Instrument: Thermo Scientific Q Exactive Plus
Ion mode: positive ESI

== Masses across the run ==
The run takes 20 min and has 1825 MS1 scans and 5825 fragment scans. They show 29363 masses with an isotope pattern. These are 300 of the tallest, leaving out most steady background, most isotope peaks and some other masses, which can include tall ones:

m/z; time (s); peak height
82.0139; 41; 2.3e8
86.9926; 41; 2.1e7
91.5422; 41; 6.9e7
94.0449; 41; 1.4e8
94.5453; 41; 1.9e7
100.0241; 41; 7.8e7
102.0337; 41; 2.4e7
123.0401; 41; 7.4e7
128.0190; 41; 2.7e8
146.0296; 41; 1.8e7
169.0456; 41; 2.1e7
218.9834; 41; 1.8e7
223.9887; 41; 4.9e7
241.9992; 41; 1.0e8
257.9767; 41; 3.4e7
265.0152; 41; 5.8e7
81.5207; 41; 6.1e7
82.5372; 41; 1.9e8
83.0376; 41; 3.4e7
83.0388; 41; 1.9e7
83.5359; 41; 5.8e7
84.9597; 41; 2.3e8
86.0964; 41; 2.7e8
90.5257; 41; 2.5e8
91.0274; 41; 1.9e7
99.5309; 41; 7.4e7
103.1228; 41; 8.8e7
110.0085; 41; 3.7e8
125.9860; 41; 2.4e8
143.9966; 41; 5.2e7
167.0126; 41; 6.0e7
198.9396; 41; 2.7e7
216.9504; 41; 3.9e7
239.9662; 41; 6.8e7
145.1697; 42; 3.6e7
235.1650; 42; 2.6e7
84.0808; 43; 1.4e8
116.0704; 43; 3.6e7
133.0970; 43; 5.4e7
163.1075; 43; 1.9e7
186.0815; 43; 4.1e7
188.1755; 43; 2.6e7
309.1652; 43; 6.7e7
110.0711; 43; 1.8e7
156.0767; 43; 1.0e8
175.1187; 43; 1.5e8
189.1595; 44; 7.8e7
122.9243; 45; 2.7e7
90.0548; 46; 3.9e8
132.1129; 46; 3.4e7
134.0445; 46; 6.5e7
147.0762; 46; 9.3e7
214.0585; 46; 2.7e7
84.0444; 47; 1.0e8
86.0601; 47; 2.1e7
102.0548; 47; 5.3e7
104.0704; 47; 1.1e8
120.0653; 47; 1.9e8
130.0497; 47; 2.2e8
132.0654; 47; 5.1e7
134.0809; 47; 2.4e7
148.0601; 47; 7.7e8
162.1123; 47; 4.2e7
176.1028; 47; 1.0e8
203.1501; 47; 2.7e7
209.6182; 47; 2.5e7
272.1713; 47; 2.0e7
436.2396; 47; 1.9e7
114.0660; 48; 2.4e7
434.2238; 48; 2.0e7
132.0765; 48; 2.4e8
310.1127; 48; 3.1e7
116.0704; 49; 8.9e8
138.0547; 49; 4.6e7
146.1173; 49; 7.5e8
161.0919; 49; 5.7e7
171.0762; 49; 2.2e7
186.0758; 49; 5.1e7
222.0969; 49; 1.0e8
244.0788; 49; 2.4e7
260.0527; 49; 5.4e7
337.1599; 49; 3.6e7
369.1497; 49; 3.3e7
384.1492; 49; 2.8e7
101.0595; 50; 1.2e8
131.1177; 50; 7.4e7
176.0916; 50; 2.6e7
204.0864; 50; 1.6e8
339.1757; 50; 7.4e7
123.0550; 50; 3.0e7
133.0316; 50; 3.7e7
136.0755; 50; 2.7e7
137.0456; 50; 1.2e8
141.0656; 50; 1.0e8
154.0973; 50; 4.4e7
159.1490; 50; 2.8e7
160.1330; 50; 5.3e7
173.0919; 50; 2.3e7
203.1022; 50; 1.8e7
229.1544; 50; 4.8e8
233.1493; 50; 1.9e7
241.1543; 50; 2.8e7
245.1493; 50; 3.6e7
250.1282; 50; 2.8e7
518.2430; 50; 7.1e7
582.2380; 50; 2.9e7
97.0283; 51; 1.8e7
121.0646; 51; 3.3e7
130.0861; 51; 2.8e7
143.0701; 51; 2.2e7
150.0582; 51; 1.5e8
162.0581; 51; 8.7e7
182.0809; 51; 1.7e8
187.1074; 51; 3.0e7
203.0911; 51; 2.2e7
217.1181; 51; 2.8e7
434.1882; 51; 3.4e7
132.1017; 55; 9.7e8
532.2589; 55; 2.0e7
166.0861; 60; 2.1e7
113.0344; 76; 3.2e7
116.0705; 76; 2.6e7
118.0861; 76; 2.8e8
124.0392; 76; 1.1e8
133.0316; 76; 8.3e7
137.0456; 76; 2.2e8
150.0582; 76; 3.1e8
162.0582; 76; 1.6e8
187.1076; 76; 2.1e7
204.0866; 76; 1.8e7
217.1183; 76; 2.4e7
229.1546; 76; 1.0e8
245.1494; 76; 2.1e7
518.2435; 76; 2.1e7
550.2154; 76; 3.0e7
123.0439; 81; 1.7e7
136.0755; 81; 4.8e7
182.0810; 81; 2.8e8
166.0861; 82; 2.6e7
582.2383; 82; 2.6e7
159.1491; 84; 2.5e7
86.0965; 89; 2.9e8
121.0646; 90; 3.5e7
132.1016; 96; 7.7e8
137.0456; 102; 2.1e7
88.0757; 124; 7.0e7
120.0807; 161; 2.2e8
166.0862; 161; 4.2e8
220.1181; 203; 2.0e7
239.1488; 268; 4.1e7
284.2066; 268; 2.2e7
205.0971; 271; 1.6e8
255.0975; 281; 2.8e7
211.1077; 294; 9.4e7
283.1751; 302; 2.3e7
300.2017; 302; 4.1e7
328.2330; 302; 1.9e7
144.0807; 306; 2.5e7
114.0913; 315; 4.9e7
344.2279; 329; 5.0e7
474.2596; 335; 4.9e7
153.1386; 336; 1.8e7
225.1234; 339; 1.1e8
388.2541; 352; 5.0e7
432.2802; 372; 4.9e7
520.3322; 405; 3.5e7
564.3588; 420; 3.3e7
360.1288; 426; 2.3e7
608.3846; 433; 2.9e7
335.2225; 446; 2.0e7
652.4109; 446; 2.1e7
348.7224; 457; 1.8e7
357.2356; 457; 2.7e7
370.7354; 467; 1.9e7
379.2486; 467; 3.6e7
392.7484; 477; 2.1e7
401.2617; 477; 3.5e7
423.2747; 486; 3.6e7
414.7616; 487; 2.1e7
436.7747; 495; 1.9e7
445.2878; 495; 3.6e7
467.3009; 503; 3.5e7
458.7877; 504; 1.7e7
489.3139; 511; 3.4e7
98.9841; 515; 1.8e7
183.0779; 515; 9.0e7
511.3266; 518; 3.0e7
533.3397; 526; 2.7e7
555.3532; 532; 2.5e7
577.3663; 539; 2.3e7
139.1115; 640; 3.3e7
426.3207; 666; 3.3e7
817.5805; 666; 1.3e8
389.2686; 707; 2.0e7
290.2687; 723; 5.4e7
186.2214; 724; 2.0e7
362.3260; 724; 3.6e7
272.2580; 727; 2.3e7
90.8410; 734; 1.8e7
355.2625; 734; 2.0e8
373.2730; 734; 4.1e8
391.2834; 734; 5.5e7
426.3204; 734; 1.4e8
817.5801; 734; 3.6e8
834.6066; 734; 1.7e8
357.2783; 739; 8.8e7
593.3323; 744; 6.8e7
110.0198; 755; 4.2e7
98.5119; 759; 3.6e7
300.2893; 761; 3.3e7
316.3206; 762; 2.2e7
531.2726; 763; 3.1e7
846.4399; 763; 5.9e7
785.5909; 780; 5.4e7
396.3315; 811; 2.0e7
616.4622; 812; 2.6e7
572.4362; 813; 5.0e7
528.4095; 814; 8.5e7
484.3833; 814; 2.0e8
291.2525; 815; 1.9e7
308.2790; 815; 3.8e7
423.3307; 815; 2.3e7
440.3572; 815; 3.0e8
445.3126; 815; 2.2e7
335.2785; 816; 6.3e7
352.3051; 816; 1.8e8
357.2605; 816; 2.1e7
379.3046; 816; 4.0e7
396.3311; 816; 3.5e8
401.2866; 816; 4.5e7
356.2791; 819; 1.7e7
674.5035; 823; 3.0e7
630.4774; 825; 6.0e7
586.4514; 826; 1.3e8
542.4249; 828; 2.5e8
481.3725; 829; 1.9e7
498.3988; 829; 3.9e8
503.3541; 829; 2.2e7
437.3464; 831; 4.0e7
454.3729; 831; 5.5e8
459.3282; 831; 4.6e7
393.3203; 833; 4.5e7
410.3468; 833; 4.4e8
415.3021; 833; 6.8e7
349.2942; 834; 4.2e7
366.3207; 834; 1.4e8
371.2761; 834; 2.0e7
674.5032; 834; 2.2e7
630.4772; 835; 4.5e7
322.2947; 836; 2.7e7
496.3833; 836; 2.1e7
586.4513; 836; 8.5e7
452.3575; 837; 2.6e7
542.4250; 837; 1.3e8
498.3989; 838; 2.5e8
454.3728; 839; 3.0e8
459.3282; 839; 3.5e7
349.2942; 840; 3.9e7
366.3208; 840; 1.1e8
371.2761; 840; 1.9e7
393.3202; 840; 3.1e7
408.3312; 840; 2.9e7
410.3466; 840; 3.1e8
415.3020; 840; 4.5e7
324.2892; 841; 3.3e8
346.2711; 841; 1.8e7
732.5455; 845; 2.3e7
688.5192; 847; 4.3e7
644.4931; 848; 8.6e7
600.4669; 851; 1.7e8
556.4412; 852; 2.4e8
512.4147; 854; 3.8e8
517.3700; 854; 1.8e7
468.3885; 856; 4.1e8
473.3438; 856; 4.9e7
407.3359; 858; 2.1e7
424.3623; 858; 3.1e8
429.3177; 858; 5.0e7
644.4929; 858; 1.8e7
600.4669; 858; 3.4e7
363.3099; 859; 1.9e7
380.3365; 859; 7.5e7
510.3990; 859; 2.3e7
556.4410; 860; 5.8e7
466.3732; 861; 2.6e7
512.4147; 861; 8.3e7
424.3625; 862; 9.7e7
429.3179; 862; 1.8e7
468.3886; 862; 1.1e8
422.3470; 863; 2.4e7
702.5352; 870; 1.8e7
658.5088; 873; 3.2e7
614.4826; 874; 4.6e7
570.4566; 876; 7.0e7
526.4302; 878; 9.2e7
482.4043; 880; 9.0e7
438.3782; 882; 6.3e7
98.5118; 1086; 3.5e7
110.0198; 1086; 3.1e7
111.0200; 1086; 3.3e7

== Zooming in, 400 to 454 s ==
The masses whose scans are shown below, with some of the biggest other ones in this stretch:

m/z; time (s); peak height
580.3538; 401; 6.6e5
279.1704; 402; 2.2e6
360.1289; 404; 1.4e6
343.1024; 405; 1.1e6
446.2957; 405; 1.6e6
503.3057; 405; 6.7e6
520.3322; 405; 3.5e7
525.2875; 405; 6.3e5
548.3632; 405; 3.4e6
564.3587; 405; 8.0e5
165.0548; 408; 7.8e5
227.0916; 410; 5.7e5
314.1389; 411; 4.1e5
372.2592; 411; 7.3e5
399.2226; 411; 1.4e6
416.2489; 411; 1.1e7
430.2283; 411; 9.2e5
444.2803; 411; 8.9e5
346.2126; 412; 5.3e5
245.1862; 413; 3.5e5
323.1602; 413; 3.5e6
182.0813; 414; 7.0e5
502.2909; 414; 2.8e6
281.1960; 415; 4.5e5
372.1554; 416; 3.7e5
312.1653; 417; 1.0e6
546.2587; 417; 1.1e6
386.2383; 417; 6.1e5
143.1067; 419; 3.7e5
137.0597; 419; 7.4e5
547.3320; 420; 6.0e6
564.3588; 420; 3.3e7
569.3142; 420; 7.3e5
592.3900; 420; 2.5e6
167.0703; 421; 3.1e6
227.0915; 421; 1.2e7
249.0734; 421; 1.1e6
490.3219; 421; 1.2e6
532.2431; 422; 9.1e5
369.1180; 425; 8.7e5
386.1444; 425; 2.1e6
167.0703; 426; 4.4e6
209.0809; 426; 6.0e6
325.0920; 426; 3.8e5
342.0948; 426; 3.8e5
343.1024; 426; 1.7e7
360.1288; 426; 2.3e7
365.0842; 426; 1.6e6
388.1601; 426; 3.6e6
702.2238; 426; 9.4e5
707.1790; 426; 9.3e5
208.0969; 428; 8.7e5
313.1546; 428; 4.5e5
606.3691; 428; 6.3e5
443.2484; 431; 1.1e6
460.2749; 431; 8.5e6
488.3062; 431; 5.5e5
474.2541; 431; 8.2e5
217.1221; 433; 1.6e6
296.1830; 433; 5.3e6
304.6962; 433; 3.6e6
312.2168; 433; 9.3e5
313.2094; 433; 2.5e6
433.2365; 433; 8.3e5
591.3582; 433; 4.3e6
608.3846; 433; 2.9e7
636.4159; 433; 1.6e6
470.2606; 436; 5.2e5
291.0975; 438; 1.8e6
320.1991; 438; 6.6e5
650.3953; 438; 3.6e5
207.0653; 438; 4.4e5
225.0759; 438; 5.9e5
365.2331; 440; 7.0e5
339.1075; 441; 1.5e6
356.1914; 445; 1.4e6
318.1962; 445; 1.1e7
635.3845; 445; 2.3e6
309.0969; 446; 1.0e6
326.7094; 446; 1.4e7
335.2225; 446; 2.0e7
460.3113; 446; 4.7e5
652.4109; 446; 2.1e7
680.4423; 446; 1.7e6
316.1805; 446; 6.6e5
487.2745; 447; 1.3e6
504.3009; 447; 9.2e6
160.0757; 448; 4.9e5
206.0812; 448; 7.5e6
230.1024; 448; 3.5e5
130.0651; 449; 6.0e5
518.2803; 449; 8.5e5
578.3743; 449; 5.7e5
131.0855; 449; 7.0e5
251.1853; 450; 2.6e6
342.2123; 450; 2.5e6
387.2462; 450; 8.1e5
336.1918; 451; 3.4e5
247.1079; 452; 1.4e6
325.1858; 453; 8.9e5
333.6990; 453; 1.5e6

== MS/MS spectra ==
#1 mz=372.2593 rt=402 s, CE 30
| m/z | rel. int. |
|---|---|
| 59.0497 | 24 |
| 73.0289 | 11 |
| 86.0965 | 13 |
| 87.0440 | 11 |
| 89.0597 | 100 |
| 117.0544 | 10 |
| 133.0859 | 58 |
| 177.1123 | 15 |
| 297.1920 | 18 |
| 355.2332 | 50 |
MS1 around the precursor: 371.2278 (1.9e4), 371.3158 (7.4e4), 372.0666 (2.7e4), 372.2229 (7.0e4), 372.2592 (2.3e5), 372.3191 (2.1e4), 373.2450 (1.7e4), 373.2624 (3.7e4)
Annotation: Likely formula C16H34O8 ([M+NH4]+, ion C16H38NO8+).
Possible structures for C16H34O8 [M+NH4]+ (probability):
  COCCOCCOCCOCCOCCOCCOCCOC: 8%
  CC(O)COC(C)COCCOCCOCCOCCOCCO (in silico): 6%
  OCCCOCCOCCOCCOCCOCCOCCCO: 4%
  other: 82%
Annotated peaks:
  59.0497 C3H7O+
  73.0289 C3H5O2+
  87.0440 C4H7O2+
  89.0597 C4H9O2+
  117.0544 C5H9O3+
  177.1123 C8H17O4+
  297.1920 C13H29O7+ (loss of C3H9NO)
  355.2332 C16H35O8+ (loss of NH3)

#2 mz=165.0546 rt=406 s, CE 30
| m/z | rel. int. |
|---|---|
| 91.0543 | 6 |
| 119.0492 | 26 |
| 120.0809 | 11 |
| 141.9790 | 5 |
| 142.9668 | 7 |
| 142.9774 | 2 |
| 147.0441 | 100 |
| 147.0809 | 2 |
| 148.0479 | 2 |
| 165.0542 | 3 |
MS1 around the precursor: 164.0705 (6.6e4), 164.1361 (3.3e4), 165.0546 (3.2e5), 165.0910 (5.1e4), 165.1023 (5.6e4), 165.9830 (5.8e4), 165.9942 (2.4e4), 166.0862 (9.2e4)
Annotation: Mass differences fit H2O to 147.0441, CH2O2 to 119.0492. Candidate ion formulas, none certain: C9H9O3+, score 0.97. If right, neutral C9H8O3, [M+H]+. Under C9H9O3+: fragment formulas: 147.0441 C9H7O2+, 119.0492 C8H7O+, 91.0543 C7H7+. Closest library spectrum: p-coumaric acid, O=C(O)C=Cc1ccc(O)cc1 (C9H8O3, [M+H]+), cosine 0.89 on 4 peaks; too weak to name it.

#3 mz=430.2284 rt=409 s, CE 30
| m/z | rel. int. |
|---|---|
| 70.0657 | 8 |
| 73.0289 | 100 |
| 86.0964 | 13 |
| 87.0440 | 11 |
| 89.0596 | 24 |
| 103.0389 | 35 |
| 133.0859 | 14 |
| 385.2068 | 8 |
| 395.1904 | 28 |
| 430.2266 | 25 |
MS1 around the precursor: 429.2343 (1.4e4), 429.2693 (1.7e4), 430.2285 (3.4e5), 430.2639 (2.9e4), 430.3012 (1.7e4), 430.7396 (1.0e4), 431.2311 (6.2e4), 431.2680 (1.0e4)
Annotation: Best ion formula, uncertain: C17H36NO11+.
Annotated peaks:
  73.0289 C3H5O2+
  87.0440 C4H7O2+
  89.0596 C4H9O2+
  103.0389 C4H7O3+
  385.2068 C16H33O10+ (loss of CH3NO)
  395.1904 C17H31O10+ (loss of H2O + NH3)
  430.2266 precursor

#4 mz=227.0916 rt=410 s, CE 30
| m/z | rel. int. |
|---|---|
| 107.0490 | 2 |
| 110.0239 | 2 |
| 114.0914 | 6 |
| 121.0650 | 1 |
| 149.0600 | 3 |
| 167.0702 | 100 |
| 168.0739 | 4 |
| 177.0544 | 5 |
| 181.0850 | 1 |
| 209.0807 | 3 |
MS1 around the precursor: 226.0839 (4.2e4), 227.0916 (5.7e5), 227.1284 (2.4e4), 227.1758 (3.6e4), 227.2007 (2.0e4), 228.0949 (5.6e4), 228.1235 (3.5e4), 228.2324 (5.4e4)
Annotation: Likely formula C11H14O5 ([M+H]+, ion C11H15O5+).
Annotated peaks:
  167.0702 C9H11O3+ (loss of C2H4O2)
  177.0544 C10H9O3+

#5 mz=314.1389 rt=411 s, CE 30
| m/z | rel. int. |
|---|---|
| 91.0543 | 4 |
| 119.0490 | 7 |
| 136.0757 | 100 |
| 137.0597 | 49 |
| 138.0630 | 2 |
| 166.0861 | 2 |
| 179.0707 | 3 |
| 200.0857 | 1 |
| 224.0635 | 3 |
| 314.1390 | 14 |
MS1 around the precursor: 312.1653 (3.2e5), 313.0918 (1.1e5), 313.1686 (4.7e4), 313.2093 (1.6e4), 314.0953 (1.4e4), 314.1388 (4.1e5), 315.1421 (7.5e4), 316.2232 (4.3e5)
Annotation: The ion is C18H20NO4+.
Annotated peaks:
  91.0543 C7H7+
  119.0490 C8H7O+
  136.0757 C8H10NO+
  137.0597 C8H9O2+
  314.1390 precursor

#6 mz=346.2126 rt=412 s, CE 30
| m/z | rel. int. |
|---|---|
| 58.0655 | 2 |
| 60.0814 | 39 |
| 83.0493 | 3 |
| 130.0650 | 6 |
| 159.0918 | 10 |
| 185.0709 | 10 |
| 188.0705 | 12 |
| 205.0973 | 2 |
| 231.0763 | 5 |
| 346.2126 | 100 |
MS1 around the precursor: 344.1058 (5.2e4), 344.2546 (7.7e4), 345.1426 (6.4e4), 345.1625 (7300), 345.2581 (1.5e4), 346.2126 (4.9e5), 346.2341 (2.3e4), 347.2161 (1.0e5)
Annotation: Likely formula C19H28N3O3 ([M]+, ion C19H28N3O3+).
Possible structures for C19H28N3O3 [M]+ (probability):
  CC(C)C(C(=O)NC(Cc1c[nH]c2ccccc12)C(=O)O)[N+](C)(C)C (in silico): 15%
  other: 85%
Annotated peaks:
  58.0655 C3H8N+
  60.0814 C3H10N+
  83.0493 C5H7O+
  130.0650 C9H8N+
  159.0918 C10H11N2+
  185.0709 C11H9N2O+
  188.0705 C11H10NO2+
  205.0973 C11H13N2O2+
  231.0763 C12H11N2O3+
  346.2126 precursor

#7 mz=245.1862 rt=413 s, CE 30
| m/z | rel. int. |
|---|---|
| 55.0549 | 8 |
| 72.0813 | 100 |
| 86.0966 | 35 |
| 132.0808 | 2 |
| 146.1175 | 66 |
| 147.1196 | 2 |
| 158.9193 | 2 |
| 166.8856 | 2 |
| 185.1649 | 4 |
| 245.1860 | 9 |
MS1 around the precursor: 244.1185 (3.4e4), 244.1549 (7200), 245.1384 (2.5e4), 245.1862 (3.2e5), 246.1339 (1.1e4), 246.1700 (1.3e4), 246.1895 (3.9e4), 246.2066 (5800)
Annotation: Likely formula C12H24N2O3 ([M+H]+, ion C12H25N2O3+). Class: Carboxylic acids and derivatives.
Annotated peaks:
  55.0549 C4H7+
  72.0813 C4H10N+
  86.0966 C5H12N+
  146.1175 C7H16NO2+ (loss of C5H9NO)
  185.1649 C10H21N2O+ (loss of C2H4O2)
  245.1860 precursor

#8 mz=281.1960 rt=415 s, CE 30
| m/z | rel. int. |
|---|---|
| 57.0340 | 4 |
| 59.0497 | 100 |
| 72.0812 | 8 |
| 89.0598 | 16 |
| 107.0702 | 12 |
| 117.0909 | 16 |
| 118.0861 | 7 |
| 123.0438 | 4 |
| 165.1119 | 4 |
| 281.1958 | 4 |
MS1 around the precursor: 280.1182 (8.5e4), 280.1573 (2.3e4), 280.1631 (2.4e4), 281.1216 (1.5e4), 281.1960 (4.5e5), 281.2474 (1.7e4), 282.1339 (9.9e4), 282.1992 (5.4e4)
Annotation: Likely formula C13H28O6 ([M+H]+, ion C13H29O6+).
Possible structures for C13H28O6 [M+H]+ (probability):
  COCC(O)COC(C)COC(C)COC(C)CO: 35%
  other: 65%
Annotated peaks:
  57.0340 C3H5O+
  59.0497 C3H7O+
  89.0598 C4H9O2+
  107.0702 C4H11O3+
  117.0909 C6H13O2+
  281.1958 precursor

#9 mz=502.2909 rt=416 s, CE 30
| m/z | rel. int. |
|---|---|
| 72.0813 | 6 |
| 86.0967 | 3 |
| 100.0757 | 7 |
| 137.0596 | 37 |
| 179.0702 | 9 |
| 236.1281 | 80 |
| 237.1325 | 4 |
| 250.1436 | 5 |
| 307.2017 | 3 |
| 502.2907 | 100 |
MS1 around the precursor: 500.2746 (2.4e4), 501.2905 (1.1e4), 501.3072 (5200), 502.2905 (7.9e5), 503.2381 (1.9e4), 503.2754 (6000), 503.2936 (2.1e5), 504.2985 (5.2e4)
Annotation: Likely formula C27H39N3O6 ([M+H]+, ion C27H40N3O6+).
Possible structures for C27H39N3O6 [M+H]+ (probability):
  COc1cc(CCC(=O)NCCCCNCCCNC(=O)CCc2ccc(O)c(OC)c2)ccc1O (in silico): 16%
  COc1ccc(CCC(=O)NCCCCNCCCNC(=O)CCc2ccc(OC)c(O)c2)cc1O (in silico): 3%
  other: 81%
Annotated peaks:
  72.0813 C4H10N+
  100.0757 C5H10NO+
  137.0596 C8H9O2+
  179.0702 C10H11O3+
  236.1281 C13H18NO3+
  250.1436 C14H20NO3+
  502.2907 precursor

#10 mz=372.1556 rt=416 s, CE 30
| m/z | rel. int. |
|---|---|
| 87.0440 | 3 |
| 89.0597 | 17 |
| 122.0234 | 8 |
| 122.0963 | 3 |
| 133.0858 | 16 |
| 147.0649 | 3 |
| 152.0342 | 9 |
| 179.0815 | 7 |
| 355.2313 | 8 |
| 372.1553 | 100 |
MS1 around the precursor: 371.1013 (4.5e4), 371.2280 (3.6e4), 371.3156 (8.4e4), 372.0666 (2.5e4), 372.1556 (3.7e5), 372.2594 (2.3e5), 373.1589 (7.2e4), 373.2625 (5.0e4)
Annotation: Candidate ion formulas, none certain: C19H22N3O5+, score 0.59; C17H27NO6P+, score 0.15. If right, neutral C19H21N3O5, [M+H]+. Under C19H22N3O5+: peaks explained: 179.0815 C9H11N2O2+, 152.0342 C7H6NO3+, 147.0649 C6H11O4+, 122.0963 C8H12N+, 122.0234 C6H4NO2+, 87.0440 C4H7O2+.

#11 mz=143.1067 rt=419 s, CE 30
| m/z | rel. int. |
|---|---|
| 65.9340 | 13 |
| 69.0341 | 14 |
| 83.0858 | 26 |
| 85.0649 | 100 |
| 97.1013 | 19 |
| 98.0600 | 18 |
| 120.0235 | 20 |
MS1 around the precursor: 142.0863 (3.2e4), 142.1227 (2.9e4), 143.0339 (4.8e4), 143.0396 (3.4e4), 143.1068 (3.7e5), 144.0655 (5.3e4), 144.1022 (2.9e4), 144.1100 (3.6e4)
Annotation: The ion is C8H15O2+.
Possible structures for C8H14O2 [M+H]+ (probability):
  6-Methylheptan-2,4-dione, CC(=O)CC(=O)CC(C)C: 11%
  other: 89%
Annotated peaks:
  69.0341 C4H5O+ (loss of C4H10O)
  83.0858 C6H11+ (loss of C2H4O2)
  85.0649 C5H9O+ (loss of C3H6O)
  97.1013 C7H13+ (loss of CH2O2)

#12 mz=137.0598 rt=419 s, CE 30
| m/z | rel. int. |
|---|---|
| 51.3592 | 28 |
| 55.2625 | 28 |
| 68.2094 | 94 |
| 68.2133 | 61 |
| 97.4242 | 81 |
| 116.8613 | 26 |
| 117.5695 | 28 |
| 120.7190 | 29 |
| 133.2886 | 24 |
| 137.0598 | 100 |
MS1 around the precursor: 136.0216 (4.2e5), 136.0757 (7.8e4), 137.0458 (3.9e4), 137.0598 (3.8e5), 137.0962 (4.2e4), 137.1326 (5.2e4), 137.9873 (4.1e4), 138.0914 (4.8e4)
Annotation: Best ion formula, uncertain: C8H9O2+. May be an in-source fragment. Much of the strong signal is not assigned to this ion.

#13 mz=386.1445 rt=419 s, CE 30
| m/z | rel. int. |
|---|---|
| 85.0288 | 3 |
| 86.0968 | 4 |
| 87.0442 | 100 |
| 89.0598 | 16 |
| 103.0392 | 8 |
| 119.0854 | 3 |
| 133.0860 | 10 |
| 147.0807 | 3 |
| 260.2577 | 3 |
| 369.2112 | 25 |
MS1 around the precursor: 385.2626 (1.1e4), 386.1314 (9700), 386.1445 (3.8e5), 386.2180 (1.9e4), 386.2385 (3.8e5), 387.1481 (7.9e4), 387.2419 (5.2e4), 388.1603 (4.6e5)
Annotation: The ion is C17H24NO9+. Another ion of the same compound would help confirm this.
Annotated peaks:
  87.0442 C4H7O2+
  89.0598 C4H9O2+
  103.0392 C4H7O3+

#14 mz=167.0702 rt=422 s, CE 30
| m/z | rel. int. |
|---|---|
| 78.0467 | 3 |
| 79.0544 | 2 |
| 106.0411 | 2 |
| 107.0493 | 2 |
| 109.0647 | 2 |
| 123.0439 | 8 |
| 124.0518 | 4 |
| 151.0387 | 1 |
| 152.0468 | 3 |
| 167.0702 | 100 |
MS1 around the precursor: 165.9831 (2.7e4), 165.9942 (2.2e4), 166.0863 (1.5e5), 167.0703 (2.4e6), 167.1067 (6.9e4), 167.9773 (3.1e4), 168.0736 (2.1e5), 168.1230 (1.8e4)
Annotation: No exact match. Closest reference: 4-Allylpyrocatechol, C=CCc1ccc(O)c(O)c1 ([M+H]+ 151.0754), shifted by +15.9949 (+O). Formula C9H10O3, [M+H]+. Suggests an extra oxygen (hydroxylated or oxidized form). Treat the relationship as a lead only.
Annotated peaks:
  79.0544 C6H7+ (loss of C3H4O3)
  106.0411 C7H6O+•
  107.0493 C7H7O+ (loss of C2H4O2)
  123.0439 C7H7O2+ (loss of C2H4O)
  124.0518 C7H8O2+•
  151.0387 C8H7O3+ (loss of CH4)
  152.0468 C8H8O3+•
  167.0702 precursor

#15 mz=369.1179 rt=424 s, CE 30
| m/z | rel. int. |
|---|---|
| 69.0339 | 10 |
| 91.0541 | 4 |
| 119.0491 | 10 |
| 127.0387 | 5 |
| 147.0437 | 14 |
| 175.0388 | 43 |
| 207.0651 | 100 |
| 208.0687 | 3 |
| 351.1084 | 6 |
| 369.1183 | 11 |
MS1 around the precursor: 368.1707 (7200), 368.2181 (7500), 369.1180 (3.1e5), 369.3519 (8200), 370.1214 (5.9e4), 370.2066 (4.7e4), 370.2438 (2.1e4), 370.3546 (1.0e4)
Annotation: The ion is C17H21O9+.
Annotated peaks:
  69.0339 C4H5O+
  119.0491 C8H7O+
  127.0387 C6H7O3+
  147.0437 C9H7O2+
  175.0388 C10H7O3+
  207.0651 C11H11O4+
  351.1084 C17H19O8+ (loss of H2O)
  369.1183 precursor

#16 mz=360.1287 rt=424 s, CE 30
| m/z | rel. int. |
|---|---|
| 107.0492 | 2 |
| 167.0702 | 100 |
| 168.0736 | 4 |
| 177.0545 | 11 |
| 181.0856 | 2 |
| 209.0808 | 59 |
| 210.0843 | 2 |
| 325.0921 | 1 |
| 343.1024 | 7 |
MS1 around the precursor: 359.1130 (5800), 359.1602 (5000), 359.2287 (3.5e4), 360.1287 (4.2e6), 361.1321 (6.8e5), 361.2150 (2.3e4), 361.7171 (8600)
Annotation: Likely formula C15H18O9 ([M+NH4]+, ion C15H22NO9+).
Possible structures for C15H18O9 [M+NH4]+ (probability):
  COc1cc(CCC(=O)OC(CC(=O)O)C(=O)O)cc(OC)c1O (in silico): 21%
  other: 79%
Annotated peaks:
  167.0702 C9H11O3+
  177.0545 C10H9O3+
  209.0808 C11H13O4+
  343.1024 C15H19O9+ (loss of NH3)

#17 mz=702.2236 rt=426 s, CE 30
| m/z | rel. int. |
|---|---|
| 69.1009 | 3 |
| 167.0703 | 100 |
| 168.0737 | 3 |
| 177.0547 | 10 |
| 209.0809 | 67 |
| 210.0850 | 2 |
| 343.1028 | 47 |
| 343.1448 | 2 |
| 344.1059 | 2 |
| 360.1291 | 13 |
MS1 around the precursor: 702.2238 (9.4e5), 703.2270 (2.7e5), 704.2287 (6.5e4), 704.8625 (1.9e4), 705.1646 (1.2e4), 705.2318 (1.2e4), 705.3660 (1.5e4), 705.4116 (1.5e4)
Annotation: Elutes with scan 16, and the two masses fit one molecule, C15H18O9, as [M+NH4]+ there and [2M+NH4]+ here. That would make the ion C30H40NO18+.
Annotated peaks:
  167.0703 C9H11O3+
  177.0547 C10H9O3+
  209.0809 C11H13O4+
  343.1028 C15H19O9+
  360.1291 C15H22NO9+

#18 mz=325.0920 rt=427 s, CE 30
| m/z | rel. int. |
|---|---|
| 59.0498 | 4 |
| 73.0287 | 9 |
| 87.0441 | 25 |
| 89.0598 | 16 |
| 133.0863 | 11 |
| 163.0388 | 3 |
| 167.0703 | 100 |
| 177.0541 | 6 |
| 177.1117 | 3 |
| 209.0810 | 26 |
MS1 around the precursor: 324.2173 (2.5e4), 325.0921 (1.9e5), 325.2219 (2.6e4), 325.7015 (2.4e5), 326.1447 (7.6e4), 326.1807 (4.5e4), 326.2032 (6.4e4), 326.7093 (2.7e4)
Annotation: The ion is C15H17O8+. Another ion of the same compound would help confirm this.
Annotated peaks:
  73.0287 C3H5O2+
  87.0441 C4H7O2+
  89.0598 C4H9O2+
  167.0703 C9H11O3+
  177.0541 C10H9O3+
  209.0810 C11H13O4+

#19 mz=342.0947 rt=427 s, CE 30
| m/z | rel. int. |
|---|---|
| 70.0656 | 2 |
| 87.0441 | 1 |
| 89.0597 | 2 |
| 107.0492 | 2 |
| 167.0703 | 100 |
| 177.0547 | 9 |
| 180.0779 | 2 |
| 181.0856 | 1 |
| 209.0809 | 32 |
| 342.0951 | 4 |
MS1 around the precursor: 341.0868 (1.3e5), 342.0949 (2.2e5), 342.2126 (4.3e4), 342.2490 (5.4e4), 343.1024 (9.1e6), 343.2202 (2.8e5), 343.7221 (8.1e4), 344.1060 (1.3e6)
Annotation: Candidate ion formulas, none certain: C11H21NO9P+, score 0.70; C16H17NNaO6+, score 0.24. If right, neutral C11H20NO9P, [M+H]+. Under C11H21NO9P+: assigned product ions: 177.0547 C10H9O3+, 167.0703 C9H11O3+.

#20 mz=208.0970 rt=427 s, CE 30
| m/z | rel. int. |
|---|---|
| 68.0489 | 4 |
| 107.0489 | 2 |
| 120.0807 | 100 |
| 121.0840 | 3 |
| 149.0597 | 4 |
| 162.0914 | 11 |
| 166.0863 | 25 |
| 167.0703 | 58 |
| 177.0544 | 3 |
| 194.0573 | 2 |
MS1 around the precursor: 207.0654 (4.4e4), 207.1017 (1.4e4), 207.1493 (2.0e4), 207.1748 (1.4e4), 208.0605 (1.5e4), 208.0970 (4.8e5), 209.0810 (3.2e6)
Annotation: Level 3: C11H13NO3 | [M+H]+ | N-acetylphenylalanine or isomer | O=C(C)NC(Cc1ccccc1)C(=O)O.
Annotated peaks:
  120.0807 C8H10N+ (loss of C3H4O3)
  149.0597 C9H9O2+ (loss of C2H5NO)
  162.0914 C10H12NO+ (loss of CH2O2)
  166.0863 C9H12NO2+ (loss of C2H2O)

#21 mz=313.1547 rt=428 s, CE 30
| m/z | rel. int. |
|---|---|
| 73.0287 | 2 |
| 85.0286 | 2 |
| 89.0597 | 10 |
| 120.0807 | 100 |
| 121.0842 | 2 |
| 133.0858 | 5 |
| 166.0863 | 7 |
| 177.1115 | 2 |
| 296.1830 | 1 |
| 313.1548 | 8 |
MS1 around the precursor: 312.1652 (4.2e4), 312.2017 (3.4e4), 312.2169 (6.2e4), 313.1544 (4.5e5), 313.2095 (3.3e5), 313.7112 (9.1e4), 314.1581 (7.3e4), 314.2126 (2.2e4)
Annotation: Phe-Phe, NC(Cc1ccccc1)C(=O)NC(Cc1ccccc1)C(=O)O or a close isomer (C18H20N2O3, [M+H]+).
Annotated peaks:
  120.0807 C8H10N+
  166.0863 C9H12NO2+
  313.1548 precursor

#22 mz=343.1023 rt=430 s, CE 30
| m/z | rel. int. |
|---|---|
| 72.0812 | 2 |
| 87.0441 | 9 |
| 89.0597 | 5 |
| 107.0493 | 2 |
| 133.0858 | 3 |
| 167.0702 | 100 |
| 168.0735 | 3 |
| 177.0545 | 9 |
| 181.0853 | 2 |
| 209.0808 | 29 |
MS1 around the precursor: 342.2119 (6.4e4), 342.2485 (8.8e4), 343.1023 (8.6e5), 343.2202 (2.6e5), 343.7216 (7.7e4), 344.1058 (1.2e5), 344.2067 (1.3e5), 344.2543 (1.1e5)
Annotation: Appears at about the same time as scan 16, and together they fit one molecule, C15H18O9, as [M+NH4]+ there and [M+H]+ here. That would make the ion C15H19O9+.
Possible structures for C15H18O9 [M+H]+ (probability):
  COc1cc(CCC(=O)OC(CC(=O)O)C(=O)O)cc(OC)c1O (in silico): 20%
  other: 80%
Annotated peaks:
  87.0441 C4H7O2+
  89.0597 C4H9O2+
  167.0702 C9H11O3+
  177.0545 C10H9O3+
  209.0808 C11H13O4+

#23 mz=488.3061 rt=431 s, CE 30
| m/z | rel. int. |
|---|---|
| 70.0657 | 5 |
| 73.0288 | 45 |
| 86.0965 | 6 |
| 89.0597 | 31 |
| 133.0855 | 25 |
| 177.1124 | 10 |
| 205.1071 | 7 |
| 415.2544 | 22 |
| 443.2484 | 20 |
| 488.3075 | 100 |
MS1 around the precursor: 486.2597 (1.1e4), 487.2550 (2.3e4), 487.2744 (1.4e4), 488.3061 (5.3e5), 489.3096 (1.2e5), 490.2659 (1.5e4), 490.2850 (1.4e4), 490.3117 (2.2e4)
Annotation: The ion is C21H46NO11+.
Annotated peaks:
  73.0288 C3H5O2+
  89.0597 C4H9O2+
  177.1124 C8H17O4+
  205.1071 C9H17O5+
  415.2544 C18H39O10+ (loss of C3H7NO)
  443.2484 C19H39O11+ (loss of C2H7N)
  488.3075 precursor

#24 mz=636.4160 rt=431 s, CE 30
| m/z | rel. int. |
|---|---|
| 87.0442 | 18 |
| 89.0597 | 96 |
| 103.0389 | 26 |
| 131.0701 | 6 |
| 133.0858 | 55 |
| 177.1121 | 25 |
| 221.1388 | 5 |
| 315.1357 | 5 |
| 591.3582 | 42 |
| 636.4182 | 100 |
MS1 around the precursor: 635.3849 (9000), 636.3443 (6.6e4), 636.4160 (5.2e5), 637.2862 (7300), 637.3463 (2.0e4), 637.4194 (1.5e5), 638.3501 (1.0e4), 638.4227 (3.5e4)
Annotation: Likely formula C28H58O14 ([M+NH4]+, ion C28H62NO14+).
Possible structures for C28H58O14 [M+NH4]+ (probability):
  CCOCCOCCOCCOCCOCCOCCOCCOCCOCCOCCOCCOCCOCCO: 19%
  OCCOCCOCCOCCOCCOCCOCCCCOCCOCCOCCOCCOCCOCCO (in silico): 13%
  other: 68%
Annotated peaks:
  87.0442 C4H7O2+
  89.0597 C4H9O2+
  103.0389 C4H7O3+
  131.0701 C6H11O3+
  177.1121 C8H17O4+
  221.1388 C10H21O5+
  591.3582 C26H55O14+ (loss of C2H7N)
  636.4182 precursor

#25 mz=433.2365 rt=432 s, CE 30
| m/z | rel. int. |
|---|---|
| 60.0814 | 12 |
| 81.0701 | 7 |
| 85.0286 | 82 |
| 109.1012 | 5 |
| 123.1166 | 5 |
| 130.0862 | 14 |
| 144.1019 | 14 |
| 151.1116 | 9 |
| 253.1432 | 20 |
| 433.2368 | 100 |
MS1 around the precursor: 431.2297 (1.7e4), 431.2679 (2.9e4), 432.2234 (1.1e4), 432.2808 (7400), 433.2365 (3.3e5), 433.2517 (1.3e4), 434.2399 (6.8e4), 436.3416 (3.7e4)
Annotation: Likely formula C20H36N2O6S ([M+H]+, ion C20H37N2O6S+).
Possible structures for C20H36N2O6S [M+H]+ (probability):
  CCCCCC=CC(CC(=O)OC(CC(=O)[O-])C[N+](C)(C)C)SCC(N)C(=O)O (in silico): 14%
  CCCCCC=CC(CC(=O)OC(CCC(=O)[O-])[N+](C)(C)C)SCC(N)C(=O)O (in silico): 3%
  other: 83%
Annotated peaks:
  60.0814 C3H10N+
  81.0701 C6H9+
  85.0286 C4H5O2+
  109.1012 C8H13+
  123.1166 C9H15+
  130.0862 C6H12NO2+
  144.1019 C7H14NO2+
  151.1116 C10H15O+
  253.1432 C14H21O4+
  433.2368 precursor

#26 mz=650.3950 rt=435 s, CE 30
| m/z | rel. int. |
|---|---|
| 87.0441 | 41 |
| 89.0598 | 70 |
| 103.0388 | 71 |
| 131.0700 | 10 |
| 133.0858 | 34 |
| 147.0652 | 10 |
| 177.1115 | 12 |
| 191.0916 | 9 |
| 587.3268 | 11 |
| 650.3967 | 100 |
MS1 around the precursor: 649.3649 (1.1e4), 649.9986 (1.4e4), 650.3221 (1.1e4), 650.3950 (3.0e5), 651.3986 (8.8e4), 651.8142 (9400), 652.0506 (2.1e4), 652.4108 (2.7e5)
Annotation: Likely formula C28H56O15 ([M+NH4]+, ion C28H60NO15+).
Possible structures for C28H56O15 [M+NH4]+ (probability):
  CCOC(=O)COCCOCCOCCOCCOCCOCCOCCOCCOCCOCCOCCOCCO (in silico): 6%
  COC(=O)CCOCCOCCOCCOCCOCCOCCOCCOCCOCCOCCOCCOCCO: 4%
  other: 90%
Annotated peaks:
  87.0441 C4H7O2+
  89.0598 C4H9O2+
  103.0388 C4H7O3+
  131.0700 C6H11O3+
  147.0652 C6H11O4+
  177.1115 C8H17O4+
  191.0916 C8H15O5+
  587.3268 C26H51O14+
  650.3967 precursor

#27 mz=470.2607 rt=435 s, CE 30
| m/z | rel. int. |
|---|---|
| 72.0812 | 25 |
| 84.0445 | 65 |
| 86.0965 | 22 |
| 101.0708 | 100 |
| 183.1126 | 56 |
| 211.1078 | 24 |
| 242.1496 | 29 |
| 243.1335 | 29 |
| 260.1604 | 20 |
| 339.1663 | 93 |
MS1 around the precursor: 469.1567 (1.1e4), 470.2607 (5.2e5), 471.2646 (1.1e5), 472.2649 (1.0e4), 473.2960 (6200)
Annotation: Likely formula C21H35N5O7 ([M+H]+, ion C21H36N5O7+).
Annotated peaks:
  72.0812 C4H10N+
  84.0445 C4H6NO+
  86.0965 C5H12N+
  101.0708 C4H9N2O+
  183.1126 C9H15N2O2+
  211.1078 C10H15N2O3+
  242.1496 C11H20N3O3+
  243.1335 C11H19N2O4+
  260.1604 C11H22N3O4+
  339.1663 C15H23N4O5+

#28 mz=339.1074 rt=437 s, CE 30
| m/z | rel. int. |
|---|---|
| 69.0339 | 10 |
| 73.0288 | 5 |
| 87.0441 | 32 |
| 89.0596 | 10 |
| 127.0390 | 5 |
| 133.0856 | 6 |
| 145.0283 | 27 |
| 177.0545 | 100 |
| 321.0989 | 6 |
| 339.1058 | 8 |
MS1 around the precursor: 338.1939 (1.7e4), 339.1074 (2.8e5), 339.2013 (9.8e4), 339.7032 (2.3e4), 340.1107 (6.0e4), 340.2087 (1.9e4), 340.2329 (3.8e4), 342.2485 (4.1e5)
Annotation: The ion is C16H19O8+.
Annotated peaks:
  69.0339 C4H5O+
  73.0288 C3H5O2+
  87.0441 C4H7O2+
  89.0596 C4H9O2+
  127.0390 C6H7O3+
  145.0283 C9H5O2+
  177.0545 C10H9O3+
  339.1058 precursor

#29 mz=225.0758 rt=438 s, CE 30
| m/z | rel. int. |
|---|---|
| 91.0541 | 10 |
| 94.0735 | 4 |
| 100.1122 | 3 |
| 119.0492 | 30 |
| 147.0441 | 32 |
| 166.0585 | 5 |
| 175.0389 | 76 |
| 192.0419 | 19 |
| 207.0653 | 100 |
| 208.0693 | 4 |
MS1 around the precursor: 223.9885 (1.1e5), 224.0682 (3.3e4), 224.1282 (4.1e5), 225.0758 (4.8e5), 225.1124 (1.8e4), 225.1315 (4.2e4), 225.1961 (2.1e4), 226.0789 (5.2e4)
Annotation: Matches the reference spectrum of Sinapic acid. Formula C11H12O5, ion [M+H]+, structure COc1cc(C=CC(=O)O)cc(OC)c1O.
Annotated peaks:
  91.0541 C7H7+ benzyl/tropylium
  119.0492 C8H7O+
  147.0441 C9H7O2+ coumaroyl acylium
  175.0389 C10H7O3+
  192.0419 C10H8O4+•
  207.0653 C11H11O4+ (loss of H2O)

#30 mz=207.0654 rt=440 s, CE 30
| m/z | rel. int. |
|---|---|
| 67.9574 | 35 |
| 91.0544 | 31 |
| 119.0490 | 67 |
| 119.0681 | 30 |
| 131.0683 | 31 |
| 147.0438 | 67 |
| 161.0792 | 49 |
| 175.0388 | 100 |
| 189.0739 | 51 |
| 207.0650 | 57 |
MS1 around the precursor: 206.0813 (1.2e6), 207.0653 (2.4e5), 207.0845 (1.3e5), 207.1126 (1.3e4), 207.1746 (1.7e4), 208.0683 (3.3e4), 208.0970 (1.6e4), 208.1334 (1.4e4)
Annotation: Comes out with scan 29, and the two masses fit one molecule, C11H12O5, as [M+H]+ there and [M+H-H2O]+ here. The ion is then C11H11O4+.
Annotated peaks:
  91.0544 C7H7+
  119.0490 C8H7O+ (loss of C3H4O3)
  147.0438 C9H7O2+ (loss of C2H4O2)
  175.0388 C10H7O3+ (loss of CH4O)
  207.0650 precursor

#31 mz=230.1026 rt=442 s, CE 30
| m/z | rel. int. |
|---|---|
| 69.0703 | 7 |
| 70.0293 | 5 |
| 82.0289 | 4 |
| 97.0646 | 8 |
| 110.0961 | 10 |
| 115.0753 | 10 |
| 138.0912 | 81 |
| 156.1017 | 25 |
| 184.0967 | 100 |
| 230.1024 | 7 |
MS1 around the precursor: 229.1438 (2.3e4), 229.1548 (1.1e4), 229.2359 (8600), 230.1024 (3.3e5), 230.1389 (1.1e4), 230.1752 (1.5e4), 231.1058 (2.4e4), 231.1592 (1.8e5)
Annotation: Best ion formula, uncertain: C10H16NO5+.
Annotated peaks:
  69.0703 C5H9+
  70.0293 C3H4NO+
  82.0289 C4H4NO+
  97.0646 C6H9O+
  110.0961 C7H12N+
  115.0753 C6H11O2+
  138.0912 C8H12NO+ (loss of C2H4O4)
  156.1017 C8H14NO2+ (loss of C2H2O3)
  184.0967 C9H14NO3+ (loss of CH2O2)
  230.1024 precursor

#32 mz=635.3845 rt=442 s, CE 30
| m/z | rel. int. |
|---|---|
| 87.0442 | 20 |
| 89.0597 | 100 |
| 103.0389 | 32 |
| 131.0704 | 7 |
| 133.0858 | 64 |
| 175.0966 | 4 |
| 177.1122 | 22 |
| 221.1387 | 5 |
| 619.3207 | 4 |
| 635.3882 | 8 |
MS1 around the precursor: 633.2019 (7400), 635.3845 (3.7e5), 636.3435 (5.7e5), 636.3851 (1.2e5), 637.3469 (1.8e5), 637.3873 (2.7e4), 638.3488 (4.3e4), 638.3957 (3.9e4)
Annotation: The ion is C28H59O15+.
Annotated peaks:
  87.0442 C4H7O2+
  89.0597 C4H9O2+
  103.0389 C4H7O3+
  131.0704 C6H11O3+
  177.1122 C8H17O4+
  221.1387 C10H21O5+
  635.3882 precursor

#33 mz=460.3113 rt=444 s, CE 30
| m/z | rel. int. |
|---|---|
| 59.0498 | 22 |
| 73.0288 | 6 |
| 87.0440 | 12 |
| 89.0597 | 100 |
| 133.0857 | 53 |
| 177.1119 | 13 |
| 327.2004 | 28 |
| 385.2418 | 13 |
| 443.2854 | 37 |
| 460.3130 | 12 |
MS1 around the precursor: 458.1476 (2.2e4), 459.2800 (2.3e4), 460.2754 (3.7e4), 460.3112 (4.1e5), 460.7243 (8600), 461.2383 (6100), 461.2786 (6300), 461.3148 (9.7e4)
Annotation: Likely formula C20H42O10 ([M+NH4]+, ion C20H46NO10+). Class: Organooxygen compounds.
Possible structures for C20H42O10 [M+NH4]+ (probability):
  CC(CO)OCC(C)OCCOCCOCCOCCOCCOCCOCCO (in silico): 7%
  CC(O)COC(C)COCCOCCOCCOCCOCCOCCOCCO (in silico): 5%
  other: 88%
Annotated peaks:
  59.0498 C3H7O+
  73.0288 C3H5O2+
  87.0440 C4H7O2+
  89.0597 C4H9O2+
  177.1119 C8H17O4+
  327.2004 C14H31O8+
  385.2418 C17H37O9+ (loss of C3H9NO)
  443.2854 C20H43O10+ (loss of NH3)
  460.3130 precursor

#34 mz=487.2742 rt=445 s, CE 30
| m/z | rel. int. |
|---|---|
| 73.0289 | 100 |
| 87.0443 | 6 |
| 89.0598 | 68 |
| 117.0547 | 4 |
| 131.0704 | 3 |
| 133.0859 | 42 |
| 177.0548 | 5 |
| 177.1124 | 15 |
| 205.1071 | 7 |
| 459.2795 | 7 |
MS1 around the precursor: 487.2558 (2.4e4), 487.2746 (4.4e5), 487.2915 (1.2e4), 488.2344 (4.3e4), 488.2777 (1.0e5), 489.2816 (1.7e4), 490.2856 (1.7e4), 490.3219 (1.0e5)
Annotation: Best ion formula, uncertain: C21H43O12+.
Annotated peaks:
  73.0289 C3H5O2+
  87.0443 C4H7O2+
  89.0598 C4H9O2+
  117.0547 C5H9O3+
  177.0548 C10H9O3+
  177.1124 C8H17O4+
  205.1071 C9H17O5+
  459.2795 C20H43O11+ (loss of CO)

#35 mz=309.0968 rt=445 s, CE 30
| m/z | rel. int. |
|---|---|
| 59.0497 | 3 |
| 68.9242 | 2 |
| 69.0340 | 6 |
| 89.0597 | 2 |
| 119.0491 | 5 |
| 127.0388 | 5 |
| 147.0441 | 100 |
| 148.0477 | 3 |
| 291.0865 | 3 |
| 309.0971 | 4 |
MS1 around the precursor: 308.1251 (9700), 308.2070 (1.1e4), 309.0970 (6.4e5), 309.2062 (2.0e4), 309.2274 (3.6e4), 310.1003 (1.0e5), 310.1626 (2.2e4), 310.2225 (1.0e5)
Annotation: The ion is C15H17O7+.
Annotated peaks:
  69.0340 C4H5O+
  119.0491 C8H7O+
  127.0388 C6H7O3+
  147.0441 C9H7O2+
  309.0971 precursor

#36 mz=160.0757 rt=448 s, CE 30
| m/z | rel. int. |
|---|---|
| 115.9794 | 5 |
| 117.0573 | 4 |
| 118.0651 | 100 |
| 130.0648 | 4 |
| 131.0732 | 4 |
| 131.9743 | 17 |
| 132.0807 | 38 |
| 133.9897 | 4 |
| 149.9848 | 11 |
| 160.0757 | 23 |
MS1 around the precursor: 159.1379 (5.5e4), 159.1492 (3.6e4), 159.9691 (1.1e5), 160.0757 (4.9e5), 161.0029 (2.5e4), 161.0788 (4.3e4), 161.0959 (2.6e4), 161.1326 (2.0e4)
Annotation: The ion is C10H10NO+. May be an in-source fragment.
Annotated peaks:
  118.0651 C8H8N+ (loss of C2H2O)
  132.0807 C9H10N+ (loss of CO)
  160.0757 precursor

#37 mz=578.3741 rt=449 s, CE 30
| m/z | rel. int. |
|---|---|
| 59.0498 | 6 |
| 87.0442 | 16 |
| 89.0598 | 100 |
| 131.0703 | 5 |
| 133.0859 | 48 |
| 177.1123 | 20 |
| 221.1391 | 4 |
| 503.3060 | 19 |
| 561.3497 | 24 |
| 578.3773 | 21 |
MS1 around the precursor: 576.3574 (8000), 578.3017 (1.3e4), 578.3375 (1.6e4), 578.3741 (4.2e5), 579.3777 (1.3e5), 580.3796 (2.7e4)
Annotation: Likely formula C25H52O13 ([M+NH4]+, ion C25H56NO13+).
Annotated peaks:
  59.0498 C3H7O+
  87.0442 C4H7O2+
  89.0598 C4H9O2+
  131.0703 C6H11O3+
  177.1123 C8H17O4+
  221.1391 C10H21O5+
  503.3060 C22H47O12+ (loss of C3H9NO)
  561.3497 C25H53O13+ (loss of NH3)
  578.3773 precursor

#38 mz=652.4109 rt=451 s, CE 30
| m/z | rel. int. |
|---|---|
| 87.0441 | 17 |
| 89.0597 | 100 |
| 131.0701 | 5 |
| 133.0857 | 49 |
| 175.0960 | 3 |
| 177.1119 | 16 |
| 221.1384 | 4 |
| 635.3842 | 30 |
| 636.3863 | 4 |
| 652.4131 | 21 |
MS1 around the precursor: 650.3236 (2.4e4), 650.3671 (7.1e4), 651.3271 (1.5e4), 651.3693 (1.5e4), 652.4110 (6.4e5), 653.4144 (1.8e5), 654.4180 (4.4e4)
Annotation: Tentative: HO-PEG14-OH (C28H58O15, [M+NH4]+), OCCOCCOCCOCCOCCOCCOCCOCCOCCOCCOCCOCCOCCOCCO, or a close isomer.
Annotated peaks:
  87.0441 C4H7O2+
  89.0597 C4H9O2+
  131.0701 C6H11O3+
  175.0960 C8H15O4+
  177.1119 C8H17O4+
  221.1384 C10H21O5+
  652.4131 precursor

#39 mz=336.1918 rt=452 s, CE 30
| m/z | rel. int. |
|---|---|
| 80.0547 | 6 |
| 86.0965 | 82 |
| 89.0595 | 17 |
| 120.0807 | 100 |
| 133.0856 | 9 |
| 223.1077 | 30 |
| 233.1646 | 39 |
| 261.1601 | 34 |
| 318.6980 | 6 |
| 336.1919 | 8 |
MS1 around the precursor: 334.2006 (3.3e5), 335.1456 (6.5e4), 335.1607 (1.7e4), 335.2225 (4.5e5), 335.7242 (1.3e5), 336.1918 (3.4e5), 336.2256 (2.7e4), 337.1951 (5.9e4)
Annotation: Likely formula C17H25N3O4 ([M+H]+, ion C17H26N3O4+). Class: Polypeptides.
Possible structures for C17H25N3O4 [M+H]+ (probability):
  Ile-Phe-Gly, CCC(C)C(N)C(=O)NC(Cc1ccccc1)C(=O)NCC(=O)O: 48%
  other: 52%
Annotated peaks:
  86.0965 C5H12N+
  120.0807 C8H10N+
  223.1077 C11H15N2O3+
  233.1646 C14H21N2O+
  261.1601 C15H21N2O2+ (loss of C2H5NO2)
  336.1919 precursor

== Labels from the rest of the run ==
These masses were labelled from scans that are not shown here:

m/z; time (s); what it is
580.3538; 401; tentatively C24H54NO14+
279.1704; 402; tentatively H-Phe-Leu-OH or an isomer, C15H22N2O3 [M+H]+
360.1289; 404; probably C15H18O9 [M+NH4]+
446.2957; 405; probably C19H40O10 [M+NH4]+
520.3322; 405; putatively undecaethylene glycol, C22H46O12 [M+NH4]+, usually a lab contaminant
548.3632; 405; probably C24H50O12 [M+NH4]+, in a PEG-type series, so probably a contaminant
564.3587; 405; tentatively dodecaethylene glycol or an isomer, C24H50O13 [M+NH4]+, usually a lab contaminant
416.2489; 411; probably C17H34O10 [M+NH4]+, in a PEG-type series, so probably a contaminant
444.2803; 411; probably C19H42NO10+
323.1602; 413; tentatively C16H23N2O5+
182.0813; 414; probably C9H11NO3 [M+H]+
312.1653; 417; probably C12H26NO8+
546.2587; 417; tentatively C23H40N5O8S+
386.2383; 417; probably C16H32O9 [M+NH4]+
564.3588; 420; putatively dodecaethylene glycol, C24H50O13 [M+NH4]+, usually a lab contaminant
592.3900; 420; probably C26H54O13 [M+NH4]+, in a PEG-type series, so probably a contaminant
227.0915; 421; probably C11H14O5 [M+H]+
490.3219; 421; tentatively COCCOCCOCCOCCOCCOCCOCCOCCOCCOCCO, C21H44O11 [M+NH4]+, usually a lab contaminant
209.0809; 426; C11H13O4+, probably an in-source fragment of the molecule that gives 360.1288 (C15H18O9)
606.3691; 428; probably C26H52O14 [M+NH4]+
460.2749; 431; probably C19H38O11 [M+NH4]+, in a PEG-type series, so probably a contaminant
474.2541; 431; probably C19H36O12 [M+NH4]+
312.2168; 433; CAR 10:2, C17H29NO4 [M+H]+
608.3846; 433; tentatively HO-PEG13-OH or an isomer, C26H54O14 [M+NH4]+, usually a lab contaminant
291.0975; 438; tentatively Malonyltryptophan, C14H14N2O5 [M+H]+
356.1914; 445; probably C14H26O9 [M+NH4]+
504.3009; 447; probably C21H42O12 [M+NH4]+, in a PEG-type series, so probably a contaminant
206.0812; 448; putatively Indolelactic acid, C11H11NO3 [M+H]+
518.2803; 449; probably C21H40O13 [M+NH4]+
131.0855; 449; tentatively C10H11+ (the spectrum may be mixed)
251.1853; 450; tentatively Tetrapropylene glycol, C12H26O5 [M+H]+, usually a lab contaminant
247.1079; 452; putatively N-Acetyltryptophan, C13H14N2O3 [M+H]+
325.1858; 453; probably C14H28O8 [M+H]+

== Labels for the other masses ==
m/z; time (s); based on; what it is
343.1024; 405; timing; probably [M+H]+ of the molecule that gives 360.1289 (C15H18O9)
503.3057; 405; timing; probably [M+H]+ of the molecule that gives 520.3322 (putatively undecaethylene glycol), usually a lab contaminant
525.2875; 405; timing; probably [M+Na]+ of the molecule that gives 520.3322 (putatively undecaethylene glycol), usually a lab contaminant
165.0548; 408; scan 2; unknown
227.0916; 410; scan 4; probably C11H14O5 [M+H]+
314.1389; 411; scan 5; C18H20NO4+
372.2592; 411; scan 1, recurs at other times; probably C16H34O8 [M+NH4]+ (perhaps background, or a peak's tail)
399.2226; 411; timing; probably [M+H]+ of the molecule that gives 416.2489 (C17H34O10), in a PEG-type series, so probably a contaminant
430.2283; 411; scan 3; tentatively C17H36NO11+
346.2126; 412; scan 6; probably C19H28N3O3 [M]+
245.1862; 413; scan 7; probably C12H24N2O3 [M+H]+
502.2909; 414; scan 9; probably C27H39N3O6 [M+H]+
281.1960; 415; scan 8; probably C13H28O6 [M+H]+
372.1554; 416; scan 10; unknown
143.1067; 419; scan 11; C8H15O2+
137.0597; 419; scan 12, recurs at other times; tentatively C8H9O2+ (the spectrum may be mixed) (perhaps background, or a peak's tail)
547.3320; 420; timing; probably [M+H]+ of the molecule that gives 564.3588 (putatively dodecaethylene glycol), usually a lab contaminant
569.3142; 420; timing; probably [M+Na]+ of the molecule that gives 564.3588 (putatively dodecaethylene glycol), usually a lab contaminant
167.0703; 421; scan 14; probably C9H10O3 [M+H]+
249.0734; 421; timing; probably [M+Na]+ of the molecule that gives 227.0915 (C11H14O5)
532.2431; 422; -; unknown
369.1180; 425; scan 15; C17H21O9+
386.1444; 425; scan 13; probably C17H24NO9+
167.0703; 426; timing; probably an in-source fragment of the molecule that gives 360.1288 (C15H18O9)
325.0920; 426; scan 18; probably C15H17O8+
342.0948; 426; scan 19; unknown
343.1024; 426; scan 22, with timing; probably [M+H]+ of the molecule that gives 360.1288 (C15H18O9)
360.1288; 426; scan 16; probably C15H18O9 [M+NH4]+
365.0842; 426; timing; probably [M+Na]+ of the molecule that gives 360.1288 (C15H18O9)
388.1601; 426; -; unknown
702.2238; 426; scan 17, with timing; probably [2M+NH4]+ of the molecule that gives 360.1288 (C15H18O9)
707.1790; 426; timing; probably [2M+Na]+ of the molecule that gives 360.1288 (C15H18O9)
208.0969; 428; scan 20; tentatively N-acetylphenylalanine or an isomer, C11H13NO3 [M+H]+
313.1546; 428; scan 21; Phe-Phe or an isomer, C18H20N2O3 [M+H]+
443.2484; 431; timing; probably [M+H]+ of the molecule that gives 460.2749 (C19H38O11), in a PEG-type series, so probably a contaminant
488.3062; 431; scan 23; C21H46NO11+
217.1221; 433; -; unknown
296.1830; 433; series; probably an ethoxylated polymer, in a series with steps of C2H4O
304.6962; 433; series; probably an ethoxylated polymer, in a series with steps of C2H4O
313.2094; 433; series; probably an ethoxylated polymer, in a series with steps of C2H4O
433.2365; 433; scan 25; probably C20H36N2O6S [M+H]+
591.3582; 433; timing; probably [M+H]+ of the molecule that gives 608.3846 (tentatively HO-PEG13-OH or an isomer), usually a lab contaminant
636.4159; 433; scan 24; probably C28H58O14 [M+NH4]+
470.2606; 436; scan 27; probably C21H35N5O7 [M+H]+
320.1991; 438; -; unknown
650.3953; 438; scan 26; probably C28H56O15 [M+NH4]+
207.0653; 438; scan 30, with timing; probably [M+H-H2O]+ of the molecule that gives 225.0759 (putatively Sinapic acid)
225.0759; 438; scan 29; putatively Sinapic acid, C11H12O5 [M+H]+
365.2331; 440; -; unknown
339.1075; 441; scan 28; C16H19O8+
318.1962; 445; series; probably an ethoxylated polymer, in a series with steps of C2H4O
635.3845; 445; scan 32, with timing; probably [M+H]+ of the molecule that gives 652.4109 (tentatively HO-PEG14-OH or an isomer), usually a lab contaminant
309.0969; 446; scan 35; C15H17O7+
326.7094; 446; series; probably an ethoxylated polymer, in a series with steps of C2H4O
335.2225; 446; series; probably an ethoxylated polymer, in a series with steps of C2H4O
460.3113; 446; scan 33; probably C20H42O10 [M+NH4]+
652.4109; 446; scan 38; tentatively HO-PEG14-OH or an isomer, C28H58O15 [M+NH4]+, usually a lab contaminant
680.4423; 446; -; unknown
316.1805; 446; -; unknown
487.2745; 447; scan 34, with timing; probably [M+H]+ of the molecule that gives 504.3009 (C21H42O12), in a PEG-type series, so probably a contaminant
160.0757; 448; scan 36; C10H10NO+
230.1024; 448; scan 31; tentatively C10H16NO5+
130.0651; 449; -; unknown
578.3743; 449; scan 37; probably C25H52O13 [M+NH4]+
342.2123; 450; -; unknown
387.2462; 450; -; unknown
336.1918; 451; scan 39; probably C17H25N3O4 [M+H]+
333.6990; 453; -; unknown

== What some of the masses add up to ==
- At 404 s, 2 masses probably come from one molecule, C15H18O9: 360.1289 [M+NH4]+ and 343.1024 [M+H]+.
- At 405 s, 3 masses probably come from one molecule, putatively undecaethylene glycol (C22H46O12), usually a lab contaminant: 520.3322 [M+NH4]+, 503.3057 [M+H]+ and 525.2875 [M+Na]+.
- At 411 s, 2 masses probably come from one molecule, C17H34O10, in a PEG-type series, so probably a contaminant: 416.2489 [M+NH4]+ and 399.2226 [M+H]+.
- At 420 s, 3 masses probably come from one molecule, putatively dodecaethylene glycol (C24H50O13), usually a lab contaminant: 564.3588 [M+NH4]+, 547.3320 [M+H]+ and 569.3142 [M+Na]+.
- At 421 s, 2 masses probably come from one molecule, C11H14O5: 227.0915 [M+H]+ and 249.0734 [M+Na]+.
- At 426 s, 7 masses probably come from one molecule, C15H18O9: 360.1288 [M+NH4]+, 343.1024 [M+H]+, 365.0842 [M+Na]+, 707.1790 [2M+Na]+, 702.2238 [2M+NH4]+, 167.0703 fragment and 209.0809 fragment.
- At 431 s, 2 masses probably come from one molecule, C19H38O11, in a PEG-type series, so probably a contaminant: 460.2749 [M+NH4]+ and 443.2484 [M+H]+.
- At 433 s, 2 masses probably come from one molecule, tentatively HO-PEG13-OH or an isomer (C26H54O14), usually a lab contaminant: 608.3846 [M+NH4]+ and 591.3582 [M+H]+.
- At 438 s, 2 masses probably come from one molecule, putatively Sinapic acid (C11H12O5): 225.0759 [M+H]+ and 207.0653 [M+H-H2O]+.
- At 446 s, 2 masses probably come from one molecule, tentatively HO-PEG14-OH or an isomer (C28H58O15), usually a lab contaminant: 652.4109 [M+NH4]+ and 635.3845 [M+H]+.
- At 447 s, 2 masses probably come from one molecule, C21H42O12, in a PEG-type series, so probably a contaminant: 504.3009 [M+NH4]+ and 487.2745 [M+H]+.